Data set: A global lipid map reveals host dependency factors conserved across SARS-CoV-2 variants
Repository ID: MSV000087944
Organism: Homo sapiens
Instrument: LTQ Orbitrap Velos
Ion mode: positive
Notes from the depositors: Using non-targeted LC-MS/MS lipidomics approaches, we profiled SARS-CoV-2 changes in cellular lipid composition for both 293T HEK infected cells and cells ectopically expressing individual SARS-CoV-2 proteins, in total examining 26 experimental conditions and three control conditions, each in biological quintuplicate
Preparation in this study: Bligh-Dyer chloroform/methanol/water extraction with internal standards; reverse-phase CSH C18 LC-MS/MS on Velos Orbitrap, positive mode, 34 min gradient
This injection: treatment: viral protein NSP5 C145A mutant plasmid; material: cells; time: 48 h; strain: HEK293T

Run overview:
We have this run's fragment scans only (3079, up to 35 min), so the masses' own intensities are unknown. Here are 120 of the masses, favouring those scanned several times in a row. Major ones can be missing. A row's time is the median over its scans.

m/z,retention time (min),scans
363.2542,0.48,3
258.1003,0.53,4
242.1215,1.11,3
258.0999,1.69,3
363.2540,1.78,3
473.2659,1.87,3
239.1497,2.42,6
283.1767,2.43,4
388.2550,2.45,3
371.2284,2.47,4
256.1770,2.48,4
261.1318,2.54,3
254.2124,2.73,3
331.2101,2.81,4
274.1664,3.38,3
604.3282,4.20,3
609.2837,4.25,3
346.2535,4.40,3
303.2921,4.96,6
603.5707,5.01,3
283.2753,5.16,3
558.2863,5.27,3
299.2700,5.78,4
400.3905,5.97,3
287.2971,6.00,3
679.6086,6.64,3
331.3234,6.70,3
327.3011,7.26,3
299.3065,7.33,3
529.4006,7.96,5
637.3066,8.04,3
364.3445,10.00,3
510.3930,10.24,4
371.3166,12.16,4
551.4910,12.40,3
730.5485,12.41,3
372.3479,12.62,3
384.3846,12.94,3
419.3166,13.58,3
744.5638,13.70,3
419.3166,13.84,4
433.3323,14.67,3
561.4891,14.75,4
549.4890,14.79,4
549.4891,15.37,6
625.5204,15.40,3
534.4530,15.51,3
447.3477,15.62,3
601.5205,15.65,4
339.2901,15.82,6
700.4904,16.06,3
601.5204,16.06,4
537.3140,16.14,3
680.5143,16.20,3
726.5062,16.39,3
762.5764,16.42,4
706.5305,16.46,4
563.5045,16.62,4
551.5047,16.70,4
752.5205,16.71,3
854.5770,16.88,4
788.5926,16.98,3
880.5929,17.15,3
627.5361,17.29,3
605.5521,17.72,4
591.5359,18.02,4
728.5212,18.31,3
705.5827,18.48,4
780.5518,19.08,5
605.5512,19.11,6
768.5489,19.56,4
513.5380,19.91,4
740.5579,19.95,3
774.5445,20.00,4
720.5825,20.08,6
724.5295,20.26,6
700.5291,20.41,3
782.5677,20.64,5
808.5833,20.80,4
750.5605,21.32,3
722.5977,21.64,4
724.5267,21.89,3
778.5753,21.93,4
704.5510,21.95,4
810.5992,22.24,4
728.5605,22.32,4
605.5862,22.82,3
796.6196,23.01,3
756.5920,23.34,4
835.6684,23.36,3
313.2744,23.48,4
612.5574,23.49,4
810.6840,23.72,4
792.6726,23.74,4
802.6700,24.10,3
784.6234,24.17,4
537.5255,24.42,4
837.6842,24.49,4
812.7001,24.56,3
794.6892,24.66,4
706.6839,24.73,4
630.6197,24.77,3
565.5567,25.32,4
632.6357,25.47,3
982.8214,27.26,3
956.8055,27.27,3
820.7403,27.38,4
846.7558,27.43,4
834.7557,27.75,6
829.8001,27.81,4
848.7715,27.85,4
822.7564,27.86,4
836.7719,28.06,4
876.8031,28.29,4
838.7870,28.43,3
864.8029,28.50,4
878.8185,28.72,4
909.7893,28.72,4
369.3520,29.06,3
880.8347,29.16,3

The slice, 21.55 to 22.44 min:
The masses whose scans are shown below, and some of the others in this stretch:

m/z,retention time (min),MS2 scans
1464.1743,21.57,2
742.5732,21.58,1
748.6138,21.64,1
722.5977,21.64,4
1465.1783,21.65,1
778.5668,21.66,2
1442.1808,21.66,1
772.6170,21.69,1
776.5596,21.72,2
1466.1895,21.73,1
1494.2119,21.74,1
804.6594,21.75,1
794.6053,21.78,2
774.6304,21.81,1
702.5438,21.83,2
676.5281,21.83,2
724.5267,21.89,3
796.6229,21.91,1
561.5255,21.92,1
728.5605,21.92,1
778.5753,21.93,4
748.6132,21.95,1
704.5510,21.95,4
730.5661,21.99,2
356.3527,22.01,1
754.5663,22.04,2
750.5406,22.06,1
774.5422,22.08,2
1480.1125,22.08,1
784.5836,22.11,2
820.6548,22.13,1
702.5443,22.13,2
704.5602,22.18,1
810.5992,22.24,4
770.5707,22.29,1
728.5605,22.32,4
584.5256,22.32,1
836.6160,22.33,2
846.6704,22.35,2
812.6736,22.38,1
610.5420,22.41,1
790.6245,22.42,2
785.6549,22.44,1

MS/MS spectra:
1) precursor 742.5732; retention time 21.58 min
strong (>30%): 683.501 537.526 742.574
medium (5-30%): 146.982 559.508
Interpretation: Ion C40H82NNaO7P+, likely [M+Na]+ of C40H82NO7P; structure open. Likely class: Glycerophospholipids.
Peak assignments:
- m/z 146.982 C2H5NaO4P+
- m/z 537.526 C35H69O3+
- m/z 683.501 C37H73NaO7P+ loss of C3H9N
- m/z 742.574 C40H82NNaO7P+ (precursor)

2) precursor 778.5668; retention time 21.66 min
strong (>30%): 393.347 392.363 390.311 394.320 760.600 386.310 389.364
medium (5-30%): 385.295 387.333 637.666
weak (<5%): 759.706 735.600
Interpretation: Ion formula probably C45H79NO7P+. The selected precursor is its M+2 isotope peak.

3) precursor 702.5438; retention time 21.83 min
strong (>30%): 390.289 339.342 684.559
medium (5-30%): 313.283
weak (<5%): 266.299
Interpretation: Ion formula probably C39H77NO7P+. A better scan would help confirm this. Some main peaks are unassigned, so the spectrum may be mixed.

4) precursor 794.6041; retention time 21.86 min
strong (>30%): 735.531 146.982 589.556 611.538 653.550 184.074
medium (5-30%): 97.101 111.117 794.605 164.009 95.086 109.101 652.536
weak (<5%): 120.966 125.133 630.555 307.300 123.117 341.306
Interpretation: Tentatively the lipid PC O-36:2 (C44H86NO7P, [M+Na]+).
Peak assignments:
- m/z 95.086 C7H11+
- m/z 97.101 C7H13+
- m/z 109.101 C8H13+
- m/z 111.117 C8H15+
- m/z 125.133 C9H17+
- m/z 146.982 C2H5NaO4P+
- m/z 164.009 C2H8NNaO4P+
- m/z 611.538 C39H72NaO3+
- m/z 735.531 C41H77NaO7P+ loss of C3H9N
- m/z 794.605 C44H86NNaO7P+ (precursor)

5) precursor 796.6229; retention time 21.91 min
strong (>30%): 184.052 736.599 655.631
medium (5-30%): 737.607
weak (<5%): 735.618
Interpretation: Ion formula probably C46H87NO7P+. A better scan would help confirm this.

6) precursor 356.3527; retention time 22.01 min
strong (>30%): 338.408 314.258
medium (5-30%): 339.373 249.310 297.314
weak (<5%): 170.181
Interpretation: Ion formula probably C22H46NO2+. Some main peaks are unassigned, so the spectrum may be mixed.

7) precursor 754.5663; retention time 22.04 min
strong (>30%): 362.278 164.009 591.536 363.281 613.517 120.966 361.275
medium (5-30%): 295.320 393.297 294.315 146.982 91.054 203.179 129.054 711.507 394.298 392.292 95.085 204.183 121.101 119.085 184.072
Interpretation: Small ions: 119.085 C9H11+, 95.085 C7H11+, 91.054 C7H7+. Commonly read as 91.054 (benzyl or tropylium), though other structures fit. No confident formula. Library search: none.

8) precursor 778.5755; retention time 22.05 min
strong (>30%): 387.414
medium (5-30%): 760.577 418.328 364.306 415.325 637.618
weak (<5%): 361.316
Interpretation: Ion formula probably C45H81NO7P+. A better scan would help confirm this.

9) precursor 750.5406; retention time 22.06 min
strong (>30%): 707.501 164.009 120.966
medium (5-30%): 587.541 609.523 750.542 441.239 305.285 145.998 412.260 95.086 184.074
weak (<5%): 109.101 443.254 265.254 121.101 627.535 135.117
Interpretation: Ion formula probably C41H78NNaO7P+. Another ion of the same compound would help confirm this.
Peak assignments:
- m/z 95.086 C7H11+
- m/z 145.998 C2H6NNaO3P+
- m/z 164.009 C2H8NNaO4P+
- m/z 305.285 C21H37O+
- m/z 412.260 C20H40NNaO4P+
- m/z 441.239 C21H39NaO6P+
- m/z 587.541 C39H71O3+
- m/z 707.501 C39H73NaO7P+ loss of C2H5N
- m/z 750.542 C41H78NNaO7P+ (precursor)

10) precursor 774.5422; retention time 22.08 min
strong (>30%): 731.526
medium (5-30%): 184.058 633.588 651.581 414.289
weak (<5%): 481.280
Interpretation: Ion formula probably C43H78NNaO7P+. A better scan would help confirm this.

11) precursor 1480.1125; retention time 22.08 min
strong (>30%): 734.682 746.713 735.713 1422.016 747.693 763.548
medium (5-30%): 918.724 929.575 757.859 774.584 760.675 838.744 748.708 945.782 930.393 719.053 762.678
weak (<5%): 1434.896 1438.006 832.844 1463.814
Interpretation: Ion formula probably C84H157N2O14P2+. Another ion of the same compound would help confirm this. Some main peaks are unassigned, so the spectrum may be mixed.

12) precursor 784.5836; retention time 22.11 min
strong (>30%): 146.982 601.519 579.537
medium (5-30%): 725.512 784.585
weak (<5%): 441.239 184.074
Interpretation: Ion formula probably C42H84NNaO8P+. Likely class: Glycerophospholipids.
Peak assignments:
- m/z 146.982 C2H5NaO4P+
- m/z 441.239 C21H39NaO6P+
- m/z 579.537 C37H71O4+
- m/z 725.512 C39H75NaO8P+ loss of C3H9N
- m/z 784.585 C42H84NNaO8P+ (precursor)

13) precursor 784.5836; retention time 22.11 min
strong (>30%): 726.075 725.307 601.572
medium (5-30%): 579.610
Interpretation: Ion formula probably C42H84NNaO8P+. Some main peaks are unassigned, so the spectrum may be mixed.

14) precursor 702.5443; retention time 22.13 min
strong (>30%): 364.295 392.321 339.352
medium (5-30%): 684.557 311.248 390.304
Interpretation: Ion formula C39H77NO7P+; adduct and structure open. A better scan would help confirm this.

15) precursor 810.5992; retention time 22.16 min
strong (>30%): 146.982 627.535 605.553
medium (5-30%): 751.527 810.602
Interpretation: Ion formula C44H86NNaO8P+; adduct and structure open. A better scan would help confirm this.
Peak assignments:
- m/z 146.982 C2H5NaO4P+
- m/z 605.553 C39H73O4+
- m/z 751.527 C41H77NaO8P+ loss of C3H9N
- m/z 810.602 C44H86NNaO8P+ (precursor)

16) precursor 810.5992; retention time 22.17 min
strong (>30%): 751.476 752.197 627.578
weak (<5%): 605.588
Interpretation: Ion formula C44H86NNaO8P+; adduct and structure open. A better scan would help confirm this. Some main peaks are unassigned, so the spectrum may be mixed.

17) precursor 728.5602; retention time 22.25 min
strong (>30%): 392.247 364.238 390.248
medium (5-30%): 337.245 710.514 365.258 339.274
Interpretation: Ion formula probably C41H79NO7P+. A better scan would help confirm this.
Peak assignments:
- m/z 365.258 C21H35NO4+•
- m/z 392.247 C23H37O3P+•

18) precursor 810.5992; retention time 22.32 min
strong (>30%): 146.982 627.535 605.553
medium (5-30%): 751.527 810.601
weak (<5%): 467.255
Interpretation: Ion formula probably C44H86NNaO8P+. A better scan would help confirm this.
Peak assignments:
- m/z 146.982 C2H5NaO4P+
- m/z 467.255 C23H41NaO6P+
- m/z 605.553 C39H73O4+
- m/z 751.527 C41H77NaO8P+ loss of C3H9N
- m/z 810.601 C44H86NNaO8P+ (precursor)

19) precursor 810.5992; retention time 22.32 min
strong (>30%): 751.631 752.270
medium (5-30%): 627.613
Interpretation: Ion formula probably C44H86NNaO8P+. A better scan would help confirm this.

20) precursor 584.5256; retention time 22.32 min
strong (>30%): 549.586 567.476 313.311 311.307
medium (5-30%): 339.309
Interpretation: Ion formula probably C35H70NO5+. Some main peaks are unassigned, so the spectrum may be mixed.

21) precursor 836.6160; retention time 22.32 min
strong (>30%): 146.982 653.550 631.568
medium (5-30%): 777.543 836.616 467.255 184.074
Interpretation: Ion C46H88NNaO8P+, likely [M+Na]+ of C46H88NO8P; structure open. Likely class: Glycerophospholipids. A better scan would help confirm this.
Peak assignments:
- m/z 146.982 C2H5NaO4P+
- m/z 467.255 C23H41NaO6P+
- m/z 631.568 C41H75O4+
- m/z 777.543 C43H79NaO8P+ loss of C3H9N
- m/z 836.616 C46H88NNaO8P+ (precursor)

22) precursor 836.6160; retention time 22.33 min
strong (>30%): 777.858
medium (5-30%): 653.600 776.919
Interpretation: Ion formula probably C46H88NNaO8P+. A better scan would help confirm this. Some main peaks are unassigned, so the spectrum may be mixed.

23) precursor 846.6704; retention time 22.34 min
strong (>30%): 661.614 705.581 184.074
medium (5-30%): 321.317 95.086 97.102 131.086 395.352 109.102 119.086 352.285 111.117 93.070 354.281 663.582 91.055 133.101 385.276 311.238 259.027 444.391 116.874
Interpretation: Small ions: 133.101 C10H13+, 131.086 C10H11+, 119.086 C9H11+, 111.117 C8H15+, 109.102 C8H13+, 97.102 C7H13+, 95.086 C7H11+, 93.070 C7H9+, 91.055 C7H7+. No confident formula. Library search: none.

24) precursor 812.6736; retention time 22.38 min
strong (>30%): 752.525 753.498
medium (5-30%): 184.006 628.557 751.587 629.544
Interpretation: Ion formula probably C47H92N2O6P+. The selected precursor is its M+1 isotope peak.

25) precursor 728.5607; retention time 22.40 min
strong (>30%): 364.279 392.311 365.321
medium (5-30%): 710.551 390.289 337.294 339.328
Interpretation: Ion formula probably C41H79NO7P+. Likely class: Glycerophospholipids. A better scan would help confirm this.
Peak assignments:
- m/z 339.328 C22H43O2+
- m/z 365.321 C27H41+
- m/z 710.551 C41H77NO6P+ loss of H2O

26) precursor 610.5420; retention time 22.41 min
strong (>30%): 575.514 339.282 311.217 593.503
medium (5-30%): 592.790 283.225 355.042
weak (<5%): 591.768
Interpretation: Ion formula probably C37H72NO5+. Some main peaks are unassigned, so the spectrum may be mixed.

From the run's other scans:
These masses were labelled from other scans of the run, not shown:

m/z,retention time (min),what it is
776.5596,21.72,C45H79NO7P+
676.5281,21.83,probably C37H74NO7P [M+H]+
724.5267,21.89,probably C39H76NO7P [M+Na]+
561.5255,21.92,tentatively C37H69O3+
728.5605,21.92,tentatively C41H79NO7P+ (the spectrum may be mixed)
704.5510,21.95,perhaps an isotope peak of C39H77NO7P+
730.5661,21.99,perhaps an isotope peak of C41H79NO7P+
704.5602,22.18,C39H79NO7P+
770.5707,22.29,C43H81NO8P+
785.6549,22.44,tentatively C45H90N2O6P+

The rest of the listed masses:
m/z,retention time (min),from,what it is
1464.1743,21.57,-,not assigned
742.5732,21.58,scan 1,probably C40H82NO7P [M+Na]+
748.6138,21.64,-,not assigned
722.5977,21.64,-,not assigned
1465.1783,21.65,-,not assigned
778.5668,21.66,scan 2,perhaps an isotope peak of C45H79NO7P+
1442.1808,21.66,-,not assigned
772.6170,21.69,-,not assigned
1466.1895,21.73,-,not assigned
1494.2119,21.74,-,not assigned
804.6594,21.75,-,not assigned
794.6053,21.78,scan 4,"tentatively PC O-36:2, C44H86NO7P [M+Na]+"
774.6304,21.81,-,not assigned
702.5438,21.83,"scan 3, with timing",probably [M+H]+ of the molecule that gives 724.5267 (C39H76NO7P)
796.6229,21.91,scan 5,tentatively C46H87NO7P+
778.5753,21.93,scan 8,tentatively C45H81NO7P+
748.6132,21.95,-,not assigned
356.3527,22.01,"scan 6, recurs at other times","tentatively C22H46NO2+ (the spectrum may be mixed) (perhaps background, or a peak's tail)"
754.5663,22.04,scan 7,not assigned
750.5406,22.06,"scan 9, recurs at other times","tentatively C41H78NNaO7P+ (perhaps background, or a peak's tail)"
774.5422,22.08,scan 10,tentatively C43H78NNaO7P+
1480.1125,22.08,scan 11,tentatively C84H157N2O14P2+ (the spectrum may be mixed)
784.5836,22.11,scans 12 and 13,tentatively C42H84NNaO8P+
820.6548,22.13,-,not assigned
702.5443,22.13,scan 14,probably C39H77NO7P+
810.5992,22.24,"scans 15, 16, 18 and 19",probably C44H86NNaO8P+
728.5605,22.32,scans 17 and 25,tentatively C41H79NO7P+
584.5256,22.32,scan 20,tentatively C35H70NO5+ (the spectrum may be mixed)
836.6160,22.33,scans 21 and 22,probably C46H88NO8P [M+Na]+
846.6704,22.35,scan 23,not assigned
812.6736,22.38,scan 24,perhaps an isotope peak of C47H92N2O6P+
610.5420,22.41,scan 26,tentatively C37H72NO5+ (the spectrum may be mixed)
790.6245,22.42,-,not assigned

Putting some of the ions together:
- At 21.89 min, 2 masses probably come from one molecule, C39H76NO7P: 724.5267 [M+Na]+ and 702.5438 [M+H]+.